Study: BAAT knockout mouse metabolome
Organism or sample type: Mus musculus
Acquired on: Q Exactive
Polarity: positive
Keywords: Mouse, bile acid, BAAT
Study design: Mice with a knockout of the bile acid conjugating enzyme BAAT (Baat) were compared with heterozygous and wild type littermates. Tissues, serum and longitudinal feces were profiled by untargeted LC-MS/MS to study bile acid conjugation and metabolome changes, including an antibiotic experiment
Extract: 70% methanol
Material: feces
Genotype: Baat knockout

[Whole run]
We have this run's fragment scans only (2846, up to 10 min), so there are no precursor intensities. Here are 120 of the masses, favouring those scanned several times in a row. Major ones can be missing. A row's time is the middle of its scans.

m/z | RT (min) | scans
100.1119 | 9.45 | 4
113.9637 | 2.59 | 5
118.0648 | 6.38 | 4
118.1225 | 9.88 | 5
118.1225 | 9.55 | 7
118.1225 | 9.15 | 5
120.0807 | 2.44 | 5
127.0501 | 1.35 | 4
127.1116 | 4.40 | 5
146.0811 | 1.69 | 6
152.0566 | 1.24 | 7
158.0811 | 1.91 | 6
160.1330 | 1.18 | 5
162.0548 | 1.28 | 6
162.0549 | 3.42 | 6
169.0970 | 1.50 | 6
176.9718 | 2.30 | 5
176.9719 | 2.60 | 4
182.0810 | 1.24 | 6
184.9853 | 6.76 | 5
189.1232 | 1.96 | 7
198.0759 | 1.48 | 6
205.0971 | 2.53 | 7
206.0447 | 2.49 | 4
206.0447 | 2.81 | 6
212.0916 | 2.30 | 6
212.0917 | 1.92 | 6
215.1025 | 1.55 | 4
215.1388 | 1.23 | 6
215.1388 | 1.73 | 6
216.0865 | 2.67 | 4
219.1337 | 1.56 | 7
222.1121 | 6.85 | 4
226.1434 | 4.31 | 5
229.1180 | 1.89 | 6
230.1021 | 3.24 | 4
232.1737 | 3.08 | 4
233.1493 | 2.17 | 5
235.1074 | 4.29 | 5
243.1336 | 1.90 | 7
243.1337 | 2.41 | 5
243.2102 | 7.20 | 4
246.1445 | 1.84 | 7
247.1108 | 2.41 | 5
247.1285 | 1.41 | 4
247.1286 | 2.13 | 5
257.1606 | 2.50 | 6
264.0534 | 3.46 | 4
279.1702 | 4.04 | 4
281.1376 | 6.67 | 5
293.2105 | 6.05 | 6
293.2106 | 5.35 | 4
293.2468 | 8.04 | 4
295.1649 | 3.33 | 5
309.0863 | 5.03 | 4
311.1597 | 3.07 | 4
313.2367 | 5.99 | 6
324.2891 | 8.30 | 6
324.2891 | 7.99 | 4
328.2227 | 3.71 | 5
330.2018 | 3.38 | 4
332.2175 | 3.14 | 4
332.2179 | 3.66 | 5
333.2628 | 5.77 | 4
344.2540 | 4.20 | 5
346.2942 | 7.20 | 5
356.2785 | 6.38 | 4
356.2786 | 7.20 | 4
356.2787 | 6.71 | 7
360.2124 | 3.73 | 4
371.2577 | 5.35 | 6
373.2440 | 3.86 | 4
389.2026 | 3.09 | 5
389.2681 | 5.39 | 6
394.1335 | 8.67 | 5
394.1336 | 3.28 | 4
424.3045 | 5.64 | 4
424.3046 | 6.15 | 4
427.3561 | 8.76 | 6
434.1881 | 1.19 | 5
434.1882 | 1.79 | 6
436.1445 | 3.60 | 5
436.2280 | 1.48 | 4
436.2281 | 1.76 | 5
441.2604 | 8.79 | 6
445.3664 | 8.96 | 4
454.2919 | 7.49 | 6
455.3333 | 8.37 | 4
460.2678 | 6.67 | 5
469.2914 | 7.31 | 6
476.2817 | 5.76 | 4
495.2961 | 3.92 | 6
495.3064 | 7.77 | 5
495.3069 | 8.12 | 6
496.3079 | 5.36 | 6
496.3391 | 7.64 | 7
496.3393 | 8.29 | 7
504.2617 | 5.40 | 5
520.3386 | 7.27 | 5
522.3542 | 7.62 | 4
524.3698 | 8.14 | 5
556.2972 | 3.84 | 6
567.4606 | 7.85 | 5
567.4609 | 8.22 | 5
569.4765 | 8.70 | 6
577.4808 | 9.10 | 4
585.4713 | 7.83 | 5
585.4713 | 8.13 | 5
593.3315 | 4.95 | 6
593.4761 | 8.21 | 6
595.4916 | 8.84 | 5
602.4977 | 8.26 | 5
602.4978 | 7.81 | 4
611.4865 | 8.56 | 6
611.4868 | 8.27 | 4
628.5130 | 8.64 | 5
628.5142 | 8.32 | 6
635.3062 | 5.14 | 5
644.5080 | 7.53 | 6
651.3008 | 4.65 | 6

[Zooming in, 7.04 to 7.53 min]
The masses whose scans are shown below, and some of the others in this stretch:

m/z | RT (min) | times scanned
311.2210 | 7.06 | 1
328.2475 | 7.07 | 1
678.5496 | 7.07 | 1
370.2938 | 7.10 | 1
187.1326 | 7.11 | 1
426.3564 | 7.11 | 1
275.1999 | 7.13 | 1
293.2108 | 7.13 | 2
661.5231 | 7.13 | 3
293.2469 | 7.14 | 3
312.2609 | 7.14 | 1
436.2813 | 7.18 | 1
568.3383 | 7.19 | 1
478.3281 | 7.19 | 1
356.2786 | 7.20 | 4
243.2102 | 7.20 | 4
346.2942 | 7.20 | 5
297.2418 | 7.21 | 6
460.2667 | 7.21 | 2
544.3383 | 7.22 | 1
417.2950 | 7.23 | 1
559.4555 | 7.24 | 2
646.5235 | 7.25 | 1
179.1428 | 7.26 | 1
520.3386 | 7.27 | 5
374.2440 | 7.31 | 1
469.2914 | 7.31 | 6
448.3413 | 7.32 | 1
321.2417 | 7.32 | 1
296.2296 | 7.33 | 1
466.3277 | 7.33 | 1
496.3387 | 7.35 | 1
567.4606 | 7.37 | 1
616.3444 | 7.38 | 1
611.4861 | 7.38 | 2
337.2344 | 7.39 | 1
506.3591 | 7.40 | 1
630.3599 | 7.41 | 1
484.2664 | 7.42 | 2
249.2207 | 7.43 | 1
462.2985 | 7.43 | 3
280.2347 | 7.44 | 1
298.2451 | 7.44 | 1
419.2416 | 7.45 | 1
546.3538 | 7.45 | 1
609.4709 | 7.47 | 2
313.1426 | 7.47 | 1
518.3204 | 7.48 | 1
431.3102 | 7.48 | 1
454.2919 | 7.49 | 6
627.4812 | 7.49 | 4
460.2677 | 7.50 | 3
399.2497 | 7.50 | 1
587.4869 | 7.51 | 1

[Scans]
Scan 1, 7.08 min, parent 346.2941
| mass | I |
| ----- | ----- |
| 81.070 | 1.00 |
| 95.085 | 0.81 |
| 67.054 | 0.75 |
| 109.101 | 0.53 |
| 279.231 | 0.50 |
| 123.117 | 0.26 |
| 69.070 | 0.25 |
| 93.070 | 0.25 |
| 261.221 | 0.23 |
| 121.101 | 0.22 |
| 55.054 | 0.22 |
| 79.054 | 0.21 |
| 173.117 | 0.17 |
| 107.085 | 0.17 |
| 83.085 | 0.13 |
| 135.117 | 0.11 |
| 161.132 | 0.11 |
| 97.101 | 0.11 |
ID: Likely formula C19H36O4 ([M+NH4]+, ion C19H40NO4+). Estimated probability 0.94.
Assigned peaks: m/z 55.054 C4H7+; m/z 67.054 C5H7+; m/z 69.070 C5H9+; m/z 79.054 C6H7+; m/z 81.070 C6H9+; m/z 83.085 C6H11+; m/z 93.070 C7H9+; m/z 95.085 C7H11+; m/z 97.101 C7H13+; m/z 107.085 C8H11+; m/z 109.101 C8H13+; m/z 121.101 C9H13+; m/z 123.117 C9H15+; m/z 135.117 C10H15+; m/z 161.132 C12H17+; m/z 173.117 C9H17O3+; m/z 261.221 C18H29O+; m/z 279.231 C18H31O2+

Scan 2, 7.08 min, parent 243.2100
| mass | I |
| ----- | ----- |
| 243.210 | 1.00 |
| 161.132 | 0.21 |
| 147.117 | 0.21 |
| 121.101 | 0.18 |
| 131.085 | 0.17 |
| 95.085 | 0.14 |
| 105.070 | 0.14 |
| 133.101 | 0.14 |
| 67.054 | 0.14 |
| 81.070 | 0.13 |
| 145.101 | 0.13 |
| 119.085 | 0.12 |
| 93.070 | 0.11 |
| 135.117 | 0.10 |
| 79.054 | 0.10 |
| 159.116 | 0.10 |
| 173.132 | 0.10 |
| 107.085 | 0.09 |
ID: Ion formula C18H27+; adduct and structure open. Estimated probability 1.00.
Assigned peaks: m/z 67.054 C5H7+; m/z 79.054 C6H7+; m/z 81.070 C6H9+; m/z 93.070 C7H9+; m/z 95.085 C7H11+; m/z 105.070 C8H9+; m/z 107.085 C8H11+; m/z 119.085 C9H11+; m/z 121.101 C9H13+; m/z 131.085 C10H11+; m/z 133.101 C10H13+; m/z 135.117 C10H15+; m/z 145.101 C11H13+; m/z 147.117 C11H15+; m/z 159.116 C12H15+; m/z 161.132 C12H17+; m/z 173.132 C13H17+; m/z 243.210 C18H27+ precursor

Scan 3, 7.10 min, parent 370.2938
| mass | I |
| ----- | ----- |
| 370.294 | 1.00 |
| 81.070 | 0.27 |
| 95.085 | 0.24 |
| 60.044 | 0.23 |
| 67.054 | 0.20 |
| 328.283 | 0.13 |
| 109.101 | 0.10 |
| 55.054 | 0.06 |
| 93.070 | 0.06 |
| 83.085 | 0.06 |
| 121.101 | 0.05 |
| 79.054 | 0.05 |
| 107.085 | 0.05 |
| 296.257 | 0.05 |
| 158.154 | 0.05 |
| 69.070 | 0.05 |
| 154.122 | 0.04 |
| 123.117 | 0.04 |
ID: Tentative composition C21H40NO4+. Estimated probability 0.57.
Assigned peaks: m/z 55.054 C4H7+; m/z 60.044 C2H6NO+; m/z 67.054 C5H7+; m/z 69.070 C5H9+; m/z 79.054 C6H7+; m/z 81.070 C6H9+; m/z 83.085 C6H11+; m/z 93.070 C7H9+; m/z 95.085 C7H11+; m/z 107.085 C8H11+; m/z 109.101 C8H13+; m/z 121.101 C9H13+; m/z 123.117 C9H15+; m/z 154.122 C9H16NO+; m/z 158.154 C9H20NO+; m/z 296.257 C18H34NO2+; m/z 328.283 C19H38NO3+; m/z 370.294 C21H40NO4+ precursor

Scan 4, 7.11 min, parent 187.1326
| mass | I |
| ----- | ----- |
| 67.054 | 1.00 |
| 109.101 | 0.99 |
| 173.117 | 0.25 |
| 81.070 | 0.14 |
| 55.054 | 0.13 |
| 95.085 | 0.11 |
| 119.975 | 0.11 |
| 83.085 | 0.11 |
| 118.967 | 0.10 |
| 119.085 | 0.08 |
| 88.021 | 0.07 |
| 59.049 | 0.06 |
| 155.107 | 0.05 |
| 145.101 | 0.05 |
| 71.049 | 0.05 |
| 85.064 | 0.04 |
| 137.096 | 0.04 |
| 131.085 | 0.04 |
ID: Likely formula C10H18O3 ([M+H]+, ion C10H19O3+). Estimated probability 0.97.
Possible structures for C10H18O3 [M+H]+ (probability): Methyl 9-oxononanoate, COC(=O)CCCCCCCC=O (33%); something else (67%)
Assigned peaks: m/z 55.054 C4H7+; m/z 59.049 C3H7O+; m/z 67.054 C5H7+; m/z 71.049 C4H7O+; m/z 81.070 C6H9+; m/z 83.085 C6H11+; m/z 95.085 C7H11+; m/z 109.101 C8H13+; m/z 119.085 C9H11+; m/z 155.107 C9H15O2+; m/z 173.117 C9H17O3+

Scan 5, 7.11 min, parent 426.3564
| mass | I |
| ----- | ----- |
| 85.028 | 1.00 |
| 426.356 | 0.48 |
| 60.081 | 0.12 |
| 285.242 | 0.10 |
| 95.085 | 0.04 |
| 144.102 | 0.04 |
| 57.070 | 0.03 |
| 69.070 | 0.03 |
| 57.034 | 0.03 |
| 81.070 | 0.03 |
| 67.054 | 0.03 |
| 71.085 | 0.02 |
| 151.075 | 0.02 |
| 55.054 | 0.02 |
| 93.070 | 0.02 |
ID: Ion formula C25H48NO4+; adduct and structure open. Estimated probability 1.00.
Assigned peaks: m/z 60.081 C3H10N+; m/z 85.028 C4H5O2+; m/z 285.242 C17H33O3+; m/z 426.356 C25H48NO4+ precursor

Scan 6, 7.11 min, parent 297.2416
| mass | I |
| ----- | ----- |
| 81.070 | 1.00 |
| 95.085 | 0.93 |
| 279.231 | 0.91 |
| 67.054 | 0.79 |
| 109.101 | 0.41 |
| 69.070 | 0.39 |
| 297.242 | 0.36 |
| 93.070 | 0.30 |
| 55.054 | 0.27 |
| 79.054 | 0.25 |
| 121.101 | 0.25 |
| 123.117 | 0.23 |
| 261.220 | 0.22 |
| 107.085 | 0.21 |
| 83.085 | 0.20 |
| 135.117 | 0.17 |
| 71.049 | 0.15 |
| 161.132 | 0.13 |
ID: Ion formula C18H33O3+; adduct and structure open. Estimated probability 1.00.
Assigned peaks: m/z 55.054 C4H7+; m/z 67.054 C5H7+; m/z 69.070 C5H9+; m/z 71.049 C4H7O+; m/z 79.054 C6H7+; m/z 81.070 C6H9+; m/z 83.085 C6H11+; m/z 93.070 C7H9+; m/z 95.085 C7H11+; m/z 107.085 C8H11+; m/z 109.101 C8H13+; m/z 121.101 C9H13+; m/z 123.117 C9H15+; m/z 135.117 C10H15+; m/z 161.132 C12H17+; m/z 261.220 C18H29O+; m/z 279.231 C18H31O2+; m/z 297.242 C18H33O3+ precursor

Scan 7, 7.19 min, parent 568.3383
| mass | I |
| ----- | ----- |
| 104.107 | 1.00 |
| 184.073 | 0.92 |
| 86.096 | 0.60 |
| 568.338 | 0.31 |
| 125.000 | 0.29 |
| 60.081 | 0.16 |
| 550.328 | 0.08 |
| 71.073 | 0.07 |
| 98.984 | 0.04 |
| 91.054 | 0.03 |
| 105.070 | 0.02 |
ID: Fragments are those of a lysophosphatidylcholine. Mass fits LPC 22:6, C30H50NO7P, as [M+H]+.
Assigned peaks: m/z 60.081 C3H10N+; m/z 86.096 C5H12N+; m/z 104.107 C5H14NO+; m/z 125.000 C2H6O4P+; m/z 184.073 C5H15NO4P+; m/z 550.328 C30H49NO6P+; m/z 568.338 C30H51NO7P+ precursor

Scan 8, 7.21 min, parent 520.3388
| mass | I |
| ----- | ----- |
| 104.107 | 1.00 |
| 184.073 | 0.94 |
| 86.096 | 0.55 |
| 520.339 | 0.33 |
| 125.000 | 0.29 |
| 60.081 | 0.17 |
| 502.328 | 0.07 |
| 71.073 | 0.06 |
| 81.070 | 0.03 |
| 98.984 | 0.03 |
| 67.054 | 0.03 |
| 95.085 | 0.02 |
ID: Level 3: LPC 18:2 | C26H50NO7P | [M+H]+.
Assigned peaks: m/z 60.081 C3H10N+; m/z 86.096 C5H12N+; m/z 104.107 C5H14NO+; m/z 125.000 C2H6O4P+; m/z 184.073 C5H15NO4P+; m/z 502.328 C26H49NO6P+; m/z 520.339 C26H51NO7P+ precursor

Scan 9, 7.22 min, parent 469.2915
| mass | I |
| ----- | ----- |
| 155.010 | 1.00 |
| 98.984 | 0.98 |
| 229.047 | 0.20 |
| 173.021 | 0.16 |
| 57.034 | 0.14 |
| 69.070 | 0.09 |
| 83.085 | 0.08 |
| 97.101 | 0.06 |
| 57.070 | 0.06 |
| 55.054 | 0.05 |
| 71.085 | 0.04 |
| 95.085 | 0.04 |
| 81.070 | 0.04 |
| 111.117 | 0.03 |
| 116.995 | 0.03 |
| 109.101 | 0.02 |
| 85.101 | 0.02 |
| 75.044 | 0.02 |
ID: Lipid LPG O-16:1 (C22H45O8P, [M+H]+); chains and positions are not fixed. Estimated probability 0.93.
Assigned peaks: m/z 55.054 C4H7+; m/z 57.034 C3H5O+; m/z 57.070 C4H9+; m/z 69.070 C5H9+; m/z 71.085 C5H11+; m/z 83.085 C6H11+; m/z 97.101 C7H13+; m/z 98.984 H4O4P+; m/z 155.010 C3H8O5P+; m/z 173.021 C3H10O6P+; m/z 229.047 C6H14O7P+

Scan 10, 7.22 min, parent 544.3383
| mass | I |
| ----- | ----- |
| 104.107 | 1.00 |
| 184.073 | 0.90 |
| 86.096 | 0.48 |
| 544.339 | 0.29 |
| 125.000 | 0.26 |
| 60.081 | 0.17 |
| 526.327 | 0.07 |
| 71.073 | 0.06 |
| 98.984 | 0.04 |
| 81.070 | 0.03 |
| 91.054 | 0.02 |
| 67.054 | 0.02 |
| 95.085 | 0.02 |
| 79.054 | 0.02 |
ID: Lipid: LPC 20:4 (C28H50NO7P, [M+H]+). Double-bond position and branching are not determined.
Assigned peaks: m/z 60.081 C3H10N+; m/z 86.096 C5H12N+; m/z 98.984 H4O4P+; m/z 104.107 C5H14NO+; m/z 125.000 C2H6O4P+; m/z 184.073 C5H15NO4P+; m/z 526.327 C28H49NO6P+; m/z 544.339 C28H51NO7P+ precursor

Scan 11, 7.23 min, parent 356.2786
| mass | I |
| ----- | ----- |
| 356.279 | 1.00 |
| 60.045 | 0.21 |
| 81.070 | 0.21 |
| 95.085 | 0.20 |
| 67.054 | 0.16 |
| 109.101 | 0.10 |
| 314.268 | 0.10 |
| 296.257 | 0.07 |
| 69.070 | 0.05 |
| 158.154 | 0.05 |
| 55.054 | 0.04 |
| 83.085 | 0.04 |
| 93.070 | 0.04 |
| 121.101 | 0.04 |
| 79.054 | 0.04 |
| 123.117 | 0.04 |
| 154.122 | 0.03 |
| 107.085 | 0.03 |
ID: Ion formula C20H38NO4+; adduct and structure open. Estimated probability 1.00.
Assigned peaks: m/z 55.054 C4H7+; m/z 60.045 C2H6NO+; m/z 67.054 C5H7+; m/z 69.070 C5H9+; m/z 79.054 C6H7+; m/z 81.070 C6H9+; m/z 83.085 C6H11+; m/z 93.070 C7H9+; m/z 95.085 C7H11+; m/z 107.085 C8H11+; m/z 109.101 C8H13+; m/z 121.101 C9H13+; m/z 123.117 C9H15+; m/z 154.122 C9H16NO+; m/z 158.154 C9H20NO+; m/z 296.257 C18H34NO2+; m/z 314.268 C18H36NO3+; m/z 356.279 C20H38NO4+ precursor

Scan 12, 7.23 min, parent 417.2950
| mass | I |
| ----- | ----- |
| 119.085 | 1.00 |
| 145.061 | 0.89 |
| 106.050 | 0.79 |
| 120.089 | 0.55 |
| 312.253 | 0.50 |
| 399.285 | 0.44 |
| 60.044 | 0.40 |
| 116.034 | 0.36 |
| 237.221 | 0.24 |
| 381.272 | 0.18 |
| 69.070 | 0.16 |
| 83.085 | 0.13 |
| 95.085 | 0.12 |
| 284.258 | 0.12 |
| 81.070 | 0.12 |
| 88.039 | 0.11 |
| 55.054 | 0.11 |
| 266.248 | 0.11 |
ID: Likely formula C21H40N2O6 ([M+H]+, ion C21H41N2O6+). Estimated probability 1.00. Class: Carboxylic acids and derivatives.
Possible structures for C21H40N2O6 [M+H]+ (probability): CCCCCCCCCCCCCC(O)CC(=O)NCC(=O)NC(CO)C(=O)O (in silico) (21%); CC(C)CCCCCCCCCCC(O)CC(=O)NCC(=O)NC(CO)C(=O)O (in silico) (3%); something else (76%)
Assigned peaks: m/z 55.054 C4H7+; m/z 60.044 C2H6NO+; m/z 69.070 C5H9+; m/z 81.070 C6H9+; m/z 83.085 C6H11+; m/z 88.039 C3H6NO2+; m/z 95.085 C7H11+; m/z 106.050 C3H8NO3+; m/z 116.034 C4H6NO3+; m/z 119.085 C9H11+; m/z 145.061 C5H9N2O3+; m/z 237.221 C16H29O+; m/z 266.248 C17H32NO+; m/z 284.258 C17H34NO2+; m/z 312.253 C18H34NO3+; m/z 399.285 C21H39N2O5+

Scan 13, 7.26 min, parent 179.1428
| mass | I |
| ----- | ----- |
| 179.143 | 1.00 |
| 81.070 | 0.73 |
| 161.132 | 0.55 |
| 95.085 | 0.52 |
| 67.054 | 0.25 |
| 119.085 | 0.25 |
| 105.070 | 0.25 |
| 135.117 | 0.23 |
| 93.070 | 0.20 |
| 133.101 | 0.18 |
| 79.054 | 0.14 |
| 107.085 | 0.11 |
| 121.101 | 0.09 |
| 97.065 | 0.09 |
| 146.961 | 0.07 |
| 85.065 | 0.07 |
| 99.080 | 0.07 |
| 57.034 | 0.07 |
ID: Ion formula C12H19O+; adduct and structure open. Estimated probability 1.00.
Assigned peaks: m/z 57.034 C3H5O+; m/z 67.054 C5H7+; m/z 79.054 C6H7+; m/z 81.070 C6H9+; m/z 85.065 C5H9O+; m/z 93.070 C7H9+; m/z 95.085 C7H11+; m/z 97.065 C6H9O+; m/z 99.080 C6H11O+; m/z 105.070 C8H9+; m/z 107.085 C8H11+; m/z 119.085 C9H11+; m/z 121.101 C9H13+; m/z 133.101 C10H13+; m/z 135.117 C10H15+; m/z 161.132 C12H17+; m/z 179.143 C12H19O+ precursor

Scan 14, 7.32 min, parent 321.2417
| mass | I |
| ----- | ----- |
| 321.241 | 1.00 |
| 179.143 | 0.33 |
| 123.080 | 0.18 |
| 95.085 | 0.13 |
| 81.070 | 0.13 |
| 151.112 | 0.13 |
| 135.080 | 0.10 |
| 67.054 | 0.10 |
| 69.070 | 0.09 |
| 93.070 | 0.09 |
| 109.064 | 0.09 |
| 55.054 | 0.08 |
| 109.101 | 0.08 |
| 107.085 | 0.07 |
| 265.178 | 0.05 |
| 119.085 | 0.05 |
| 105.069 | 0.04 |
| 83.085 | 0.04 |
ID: Ion formula C20H33O3+; adduct and structure open. Estimated probability 1.00.
Assigned peaks: m/z 55.054 C4H7+; m/z 67.054 C5H7+; m/z 69.070 C5H9+; m/z 81.070 C6H9+; m/z 83.085 C6H11+; m/z 93.070 C7H9+; m/z 95.085 C7H11+; m/z 105.069 C8H9+; m/z 107.085 C8H11+; m/z 109.064 C7H9O+; m/z 109.101 C8H13+; m/z 119.085 C9H11+; m/z 123.080 C8H11O+; m/z 135.080 C9H11O+; m/z 151.112 C10H15O+; m/z 179.143 C12H19O+; m/z 321.241 C20H33O3+ precursor

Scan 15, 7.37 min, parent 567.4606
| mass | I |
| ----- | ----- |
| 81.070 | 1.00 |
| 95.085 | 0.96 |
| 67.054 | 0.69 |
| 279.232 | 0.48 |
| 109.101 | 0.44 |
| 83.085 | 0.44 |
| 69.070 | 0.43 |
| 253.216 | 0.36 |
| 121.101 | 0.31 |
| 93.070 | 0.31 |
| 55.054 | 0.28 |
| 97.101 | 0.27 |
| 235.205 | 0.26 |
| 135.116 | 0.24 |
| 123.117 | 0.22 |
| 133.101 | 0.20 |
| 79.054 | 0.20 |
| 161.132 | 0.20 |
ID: Tentative composition C34H63O6+. Estimated probability 0.53.
Assigned peaks: m/z 55.054 C4H7+; m/z 67.054 C5H7+; m/z 69.070 C5H9+; m/z 79.054 C6H7+; m/z 81.070 C6H9+; m/z 83.085 C6H11+; m/z 93.070 C7H9+; m/z 95.085 C7H11+; m/z 97.101 C7H13+; m/z 109.101 C8H13+; m/z 121.101 C9H13+; m/z 123.117 C9H15+; m/z 133.101 C10H13+; m/z 135.116 C10H15+; m/z 161.132 C12H17+; m/z 235.205 C16H27O+; m/z 253.216 C16H29O2+; m/z 279.232 C18H31O2+

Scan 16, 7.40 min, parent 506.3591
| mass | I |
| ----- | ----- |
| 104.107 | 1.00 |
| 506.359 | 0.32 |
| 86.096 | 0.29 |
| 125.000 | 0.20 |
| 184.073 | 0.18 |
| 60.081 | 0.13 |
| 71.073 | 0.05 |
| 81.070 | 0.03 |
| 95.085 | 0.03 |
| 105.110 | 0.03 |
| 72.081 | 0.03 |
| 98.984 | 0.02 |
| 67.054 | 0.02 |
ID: Likely formula C26H52NO6P ([M+H]+, ion C26H53NO6P+). Estimated probability 0.93.
Assigned peaks: m/z 60.081 C3H10N+; m/z 86.096 C5H12N+; m/z 104.107 C5H14NO+; m/z 125.000 C2H6O4P+; m/z 184.073 C5H15NO4P+; m/z 506.359 C26H53NO6P+ precursor

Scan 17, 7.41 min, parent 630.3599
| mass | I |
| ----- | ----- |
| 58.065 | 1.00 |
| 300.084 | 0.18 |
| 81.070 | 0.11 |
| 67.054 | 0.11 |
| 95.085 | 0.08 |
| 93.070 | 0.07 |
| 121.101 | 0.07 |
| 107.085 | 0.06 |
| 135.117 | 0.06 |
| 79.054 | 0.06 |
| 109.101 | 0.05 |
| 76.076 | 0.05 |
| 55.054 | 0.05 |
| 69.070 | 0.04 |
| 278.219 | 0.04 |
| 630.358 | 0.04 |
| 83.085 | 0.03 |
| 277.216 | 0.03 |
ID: Small ions: 135.117 C10H15+, 121.101 C9H13+, 109.101 C8H13+, 107.085 C8H11+, 95.085 C7H11+, 93.070 C7H9+, 81.070 C6H9+, 79.054 C6H7+, 76.076 C3H10NO+, 67.054 C5H7+, 58.065 C3H8N+. Tentative formulas, best first: C28H57NO12P+, score 0.32; C33H53NNaO9+, score 0.10.

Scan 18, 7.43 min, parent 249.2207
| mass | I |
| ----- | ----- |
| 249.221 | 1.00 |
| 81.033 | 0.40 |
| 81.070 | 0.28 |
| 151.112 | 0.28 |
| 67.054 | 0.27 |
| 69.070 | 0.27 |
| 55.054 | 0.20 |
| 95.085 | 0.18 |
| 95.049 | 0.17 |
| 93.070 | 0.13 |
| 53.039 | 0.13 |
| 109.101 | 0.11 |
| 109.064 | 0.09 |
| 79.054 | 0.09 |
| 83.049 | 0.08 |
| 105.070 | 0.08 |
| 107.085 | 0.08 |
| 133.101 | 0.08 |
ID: Ion formula C17H29O+; adduct and structure open. Estimated probability 1.00.
Assigned peaks: m/z 53.039 C4H5+; m/z 55.054 C4H7+; m/z 67.054 C5H7+; m/z 69.070 C5H9+; m/z 79.054 C6H7+; m/z 81.033 C5H5O+; m/z 81.070 C6H9+; m/z 83.049 C5H7O+; m/z 93.070 C7H9+; m/z 95.049 C6H7O+; m/z 95.085 C7H11+; m/z 105.070 C8H9+; m/z 107.085 C8H11+; m/z 109.064 C7H9O+; m/z 109.101 C8H13+; m/z 133.101 C10H13+; m/z 151.112 C10H15O+; m/z 249.221 C17H29O+ precursor

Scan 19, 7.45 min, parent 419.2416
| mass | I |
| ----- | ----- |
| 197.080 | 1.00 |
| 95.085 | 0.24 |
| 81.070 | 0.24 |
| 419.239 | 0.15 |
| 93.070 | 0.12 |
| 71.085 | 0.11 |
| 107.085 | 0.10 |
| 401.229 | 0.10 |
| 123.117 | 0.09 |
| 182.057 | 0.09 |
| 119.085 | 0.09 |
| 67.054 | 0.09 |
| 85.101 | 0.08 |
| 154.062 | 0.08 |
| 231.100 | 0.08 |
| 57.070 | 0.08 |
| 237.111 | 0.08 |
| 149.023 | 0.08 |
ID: Ion formula C24H35O6+; adduct and structure open. Estimated probability 0.99.
Assigned peaks: m/z 57.070 C4H9+; m/z 67.054 C5H7+; m/z 71.085 C5H11+; m/z 81.070 C6H9+; m/z 85.101 C6H13+; m/z 93.070 C7H9+; m/z 95.085 C7H11+; m/z 107.085 C8H11+; m/z 119.085 C9H11+; m/z 123.117 C9H15+; m/z 149.023 C8H5O3+; m/z 197.080 C10H13O4+; m/z 237.111 C13H17O4+; m/z 419.239 C24H35O6+ precursor

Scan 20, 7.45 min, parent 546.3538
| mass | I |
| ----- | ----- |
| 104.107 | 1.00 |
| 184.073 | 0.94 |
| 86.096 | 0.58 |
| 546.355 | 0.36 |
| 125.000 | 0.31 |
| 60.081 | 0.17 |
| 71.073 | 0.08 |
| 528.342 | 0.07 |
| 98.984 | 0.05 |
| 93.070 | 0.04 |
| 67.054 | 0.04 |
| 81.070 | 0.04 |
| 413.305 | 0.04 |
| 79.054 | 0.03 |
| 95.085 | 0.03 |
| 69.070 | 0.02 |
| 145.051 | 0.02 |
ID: lysophosphatidylcholine; LPC 20:3; C28H52NO7P; [M+H]+. Double-bond position and branching are not determined.
Assigned peaks: m/z 60.081 C3H10N+; m/z 86.096 C5H12N+; m/z 93.070 C7H9+; m/z 98.984 H4O4P+; m/z 104.107 C5H14NO+; m/z 125.000 C2H6O4P+; m/z 184.073 C5H15NO4P+; m/z 528.342 C28H51NO6P+; m/z 546.355 C28H53NO7P+ precursor

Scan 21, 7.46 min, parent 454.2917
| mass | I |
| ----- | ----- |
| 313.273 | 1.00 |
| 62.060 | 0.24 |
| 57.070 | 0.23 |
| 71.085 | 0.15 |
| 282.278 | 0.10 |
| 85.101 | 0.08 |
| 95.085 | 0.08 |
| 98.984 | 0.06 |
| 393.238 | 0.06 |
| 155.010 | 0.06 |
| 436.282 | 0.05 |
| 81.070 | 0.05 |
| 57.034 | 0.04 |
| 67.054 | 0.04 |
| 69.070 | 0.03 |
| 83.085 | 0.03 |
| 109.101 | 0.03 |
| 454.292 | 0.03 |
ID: Fragments are those of a lysophosphatidylethanolamine. Mass fits LPE 16:0, C21H44NO7P, as [M+H]+.
Assigned peaks: m/z 57.034 C3H5O+; m/z 57.070 C4H9+; m/z 62.060 C2H8NO+; m/z 71.085 C5H11+; m/z 81.070 C6H9+; m/z 85.101 C6H13+; m/z 95.085 C7H11+; m/z 98.984 H4O4P+; m/z 155.010 C3H8O5P+; m/z 282.278 C18H36NO+; m/z 313.273 C19H37O3+; m/z 393.238 C19H38O6P+; m/z 436.282 C21H43NO6P+; m/z 454.292 C21H45NO7P+ precursor

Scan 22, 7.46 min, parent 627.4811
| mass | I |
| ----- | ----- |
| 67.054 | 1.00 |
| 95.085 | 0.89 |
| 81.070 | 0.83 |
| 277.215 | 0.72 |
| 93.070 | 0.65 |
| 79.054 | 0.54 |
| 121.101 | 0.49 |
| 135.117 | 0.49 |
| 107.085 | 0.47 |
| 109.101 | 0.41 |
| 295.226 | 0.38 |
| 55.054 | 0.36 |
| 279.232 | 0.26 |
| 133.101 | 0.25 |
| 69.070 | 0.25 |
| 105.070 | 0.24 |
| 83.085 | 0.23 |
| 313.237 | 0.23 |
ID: Ion formula C36H67O8+; adduct and structure open. Estimated probability 0.96.
Assigned peaks: m/z 55.054 C4H7+; m/z 67.054 C5H7+; m/z 69.070 C5H9+; m/z 79.054 C6H7+; m/z 81.070 C6H9+; m/z 83.085 C6H11+; m/z 93.070 C7H9+; m/z 95.085 C7H11+; m/z 105.070 C8H9+; m/z 107.085 C8H11+; m/z 109.101 C8H13+; m/z 121.101 C9H13+; m/z 133.101 C10H13+; m/z 135.117 C10H15+; m/z 277.215 C18H29O2+; m/z 279.232 C18H31O2+; m/z 295.226 C18H31O3+; m/z 313.237 C18H33O4+

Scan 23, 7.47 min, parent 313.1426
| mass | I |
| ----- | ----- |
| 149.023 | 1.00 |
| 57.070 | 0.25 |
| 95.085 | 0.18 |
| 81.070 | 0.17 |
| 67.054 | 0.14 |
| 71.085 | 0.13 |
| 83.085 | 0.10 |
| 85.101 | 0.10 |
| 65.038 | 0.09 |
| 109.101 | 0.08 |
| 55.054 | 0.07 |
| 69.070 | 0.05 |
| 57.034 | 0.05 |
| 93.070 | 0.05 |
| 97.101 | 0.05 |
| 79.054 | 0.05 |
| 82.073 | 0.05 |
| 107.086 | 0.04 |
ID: Likely formula C19H20O4 ([M+H]+, ion C19H21O4+). Estimated probability 0.93.
Assigned peaks: m/z 55.054 C4H7+; m/z 57.034 C3H5O+; m/z 57.070 C4H9+; m/z 65.038 C5H5+; m/z 67.054 C5H7+; m/z 69.070 C5H9+; m/z 71.085 C5H11+; m/z 79.054 C6H7+; m/z 81.070 C6H9+; m/z 83.085 C6H11+; m/z 85.101 C6H13+; m/z 93.070 C7H9+; m/z 95.085 C7H11+; m/z 97.101 C7H13+; m/z 107.086 C8H11+; m/z 109.101 C8H13+; m/z 149.023 C8H5O3+

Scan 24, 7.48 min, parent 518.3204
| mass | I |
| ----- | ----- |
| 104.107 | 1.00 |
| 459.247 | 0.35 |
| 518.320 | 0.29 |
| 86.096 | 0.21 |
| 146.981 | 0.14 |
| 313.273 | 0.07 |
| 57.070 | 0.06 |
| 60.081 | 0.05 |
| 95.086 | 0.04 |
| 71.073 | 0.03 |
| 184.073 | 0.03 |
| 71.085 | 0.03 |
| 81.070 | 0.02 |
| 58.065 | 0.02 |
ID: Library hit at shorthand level: LPC 16:0 | C24H50NO7P | [M+Na]+.
Assigned peaks: m/z 57.070 C4H9+; m/z 60.081 C3H10N+; m/z 71.085 C5H11+; m/z 81.070 C6H9+; m/z 86.096 C5H12N+; m/z 95.086 C7H11+; m/z 104.107 C5H14NO+; m/z 146.981 C2H5NaO4P+; m/z 313.273 C19H37O3+; m/z 459.247 C21H41NaO7P+; m/z 518.320 C24H50NNaO7P+ precursor

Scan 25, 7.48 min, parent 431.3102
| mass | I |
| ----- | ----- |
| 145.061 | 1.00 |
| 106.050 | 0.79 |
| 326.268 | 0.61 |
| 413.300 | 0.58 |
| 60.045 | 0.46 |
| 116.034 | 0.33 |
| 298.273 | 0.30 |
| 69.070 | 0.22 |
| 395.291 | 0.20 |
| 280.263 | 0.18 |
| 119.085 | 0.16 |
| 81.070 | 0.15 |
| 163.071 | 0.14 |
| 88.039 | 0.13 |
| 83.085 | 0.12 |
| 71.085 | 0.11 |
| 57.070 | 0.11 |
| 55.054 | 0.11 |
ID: Likely formula C22H42N2O6 ([M+H]+, ion C22H43N2O6+). Estimated probability 0.96.
Assigned peaks: m/z 55.054 C4H7+; m/z 57.070 C4H9+; m/z 60.045 C2H6NO+; m/z 69.070 C5H9+; m/z 71.085 C5H11+; m/z 81.070 C6H9+; m/z 83.085 C6H11+; m/z 88.039 C3H6NO2+; m/z 106.050 C3H8NO3+; m/z 116.034 C4H6NO3+; m/z 119.085 C9H11+; m/z 145.061 C5H9N2O3+; m/z 163.071 C5H11N2O4+; m/z 280.263 C18H34NO+; m/z 298.273 C18H36NO2+; m/z 326.268 C19H36NO3+; m/z 395.291 C22H39N2O4+; m/z 413.300 C22H41N2O5+

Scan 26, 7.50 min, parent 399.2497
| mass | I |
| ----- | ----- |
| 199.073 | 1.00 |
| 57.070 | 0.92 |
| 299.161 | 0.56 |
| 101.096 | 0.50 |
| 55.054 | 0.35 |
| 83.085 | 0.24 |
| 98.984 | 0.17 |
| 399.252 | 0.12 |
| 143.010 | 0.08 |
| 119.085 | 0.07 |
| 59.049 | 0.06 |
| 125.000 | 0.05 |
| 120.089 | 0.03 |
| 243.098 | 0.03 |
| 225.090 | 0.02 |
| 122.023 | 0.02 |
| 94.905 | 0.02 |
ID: Tri(butoxyethyl)phosphate, CCCCOCCOP(=O)(OCCOCCCC)OCCOCCCC; C18H39O7P, [M+H]+. No standard was run. Estimated probability 0.97. Class: Organic phosphoric acids and derivatives.
Possible structures for C18H39O7P [M+H]+ (probability): Tri(butoxyethyl)phosphate, CCCCOCCOP(=O)(OCCOCCCC)OCCOCCCC (97%); something else (3%)
Assigned peaks: m/z 55.054 C4H7+; m/z 57.070 C4H9+; m/z 59.049 C3H7O+; m/z 83.085 C6H11+; m/z 98.984 H4O4P+; m/z 101.096 C6H13O+; m/z 119.085 C9H11+; m/z 125.000 C2H6O4P+; m/z 143.010 C2H8O5P+; m/z 199.073 C6H16O5P+; m/z 299.161 C12H28O6P+; m/z 399.252 C18H40O7P+ precursor

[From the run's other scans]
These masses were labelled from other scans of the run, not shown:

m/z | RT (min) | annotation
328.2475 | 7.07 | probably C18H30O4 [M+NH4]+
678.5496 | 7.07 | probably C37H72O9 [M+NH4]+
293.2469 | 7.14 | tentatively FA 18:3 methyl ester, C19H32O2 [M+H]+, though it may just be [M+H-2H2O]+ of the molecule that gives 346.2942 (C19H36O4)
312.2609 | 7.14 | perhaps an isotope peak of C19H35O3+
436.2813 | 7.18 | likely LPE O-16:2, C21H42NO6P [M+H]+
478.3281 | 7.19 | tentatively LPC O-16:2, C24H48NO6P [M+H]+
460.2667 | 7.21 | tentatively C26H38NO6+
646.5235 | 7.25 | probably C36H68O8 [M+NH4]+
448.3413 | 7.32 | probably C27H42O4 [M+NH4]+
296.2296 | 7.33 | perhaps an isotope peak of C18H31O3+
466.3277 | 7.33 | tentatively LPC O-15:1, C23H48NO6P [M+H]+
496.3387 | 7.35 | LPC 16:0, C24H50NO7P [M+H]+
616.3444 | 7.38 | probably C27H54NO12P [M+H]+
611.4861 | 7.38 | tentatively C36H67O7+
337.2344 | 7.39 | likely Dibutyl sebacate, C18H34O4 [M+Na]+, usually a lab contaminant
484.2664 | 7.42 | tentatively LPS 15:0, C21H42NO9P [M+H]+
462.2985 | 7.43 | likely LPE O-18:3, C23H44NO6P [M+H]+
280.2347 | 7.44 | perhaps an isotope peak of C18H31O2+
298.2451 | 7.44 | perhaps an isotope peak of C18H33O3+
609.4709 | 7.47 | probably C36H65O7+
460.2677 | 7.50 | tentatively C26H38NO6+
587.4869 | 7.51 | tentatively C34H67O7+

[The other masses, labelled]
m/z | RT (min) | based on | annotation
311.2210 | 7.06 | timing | probably [M+H]+ of the molecule that gives 328.2475 (C18H30O4)
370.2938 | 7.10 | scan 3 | tentatively C21H40NO4+
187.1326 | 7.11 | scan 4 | probably C10H18O3 [M+H]+
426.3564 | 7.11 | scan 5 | C25H48NO4+
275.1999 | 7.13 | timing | probably [M+H-2H2O]+ of the molecule that gives 328.2475 (C18H30O4)
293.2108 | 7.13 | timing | probably [M+H-H2O]+ of the molecule that gives 328.2475 (C18H30O4)
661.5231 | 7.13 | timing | probably [M+H]+ of the molecule that gives 678.5496 (C37H72O9)
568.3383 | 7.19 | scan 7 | LPC 22:6, C30H50NO7P [M+H]+
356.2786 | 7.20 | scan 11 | C20H38NO4+
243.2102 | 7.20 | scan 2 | C18H27+
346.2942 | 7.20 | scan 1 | probably C19H36O4 [M+NH4]+
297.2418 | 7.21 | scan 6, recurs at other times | C18H33O3+ (perhaps background, or a peak's tail)
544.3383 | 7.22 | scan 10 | LPC 20:4, C28H50NO7P [M+H]+
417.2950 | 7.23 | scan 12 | probably C21H40N2O6 [M+H]+
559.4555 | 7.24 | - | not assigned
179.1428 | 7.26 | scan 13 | C12H19O+
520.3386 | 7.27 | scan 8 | LPC 18:2, C26H50NO7P [M+H]+
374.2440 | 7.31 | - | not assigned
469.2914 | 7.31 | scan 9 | LPG O-16:1, C22H45O8P [M+H]+
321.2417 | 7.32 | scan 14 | C20H33O3+
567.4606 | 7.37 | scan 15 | tentatively C34H63O6+
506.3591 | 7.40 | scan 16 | probably C26H52NO6P [M+H]+
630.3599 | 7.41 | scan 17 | not assigned
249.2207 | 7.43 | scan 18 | C17H29O+
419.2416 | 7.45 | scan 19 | C24H35O6+
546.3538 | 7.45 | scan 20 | LPC 20:3, C28H52NO7P [M+H]+
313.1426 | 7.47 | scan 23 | probably C19H20O4 [M+H]+
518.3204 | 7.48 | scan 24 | putatively LPC 16:0, C24H50NO7P [M+Na]+
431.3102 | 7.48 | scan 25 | probably C22H42N2O6 [M+H]+
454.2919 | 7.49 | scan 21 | LPE 16:0, C21H44NO7P [M+H]+
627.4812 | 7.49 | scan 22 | C36H67O8+
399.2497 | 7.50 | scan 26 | Tri(butoxyethyl)phosphate, C18H39O7P [M+H]+, usually a lab contaminant

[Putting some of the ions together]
- At 7.07 min, 4 masses probably come from one molecule, C18H30O4: 328.2475 [M+NH4]+, 311.2210 [M+H]+, 293.2108 [M+H-H2O]+ and 275.1999 [M+H-2H2O]+.
- At 7.07 min, 2 masses probably come from one molecule, C37H72O9: 678.5496 [M+NH4]+ and 661.5231 [M+H]+.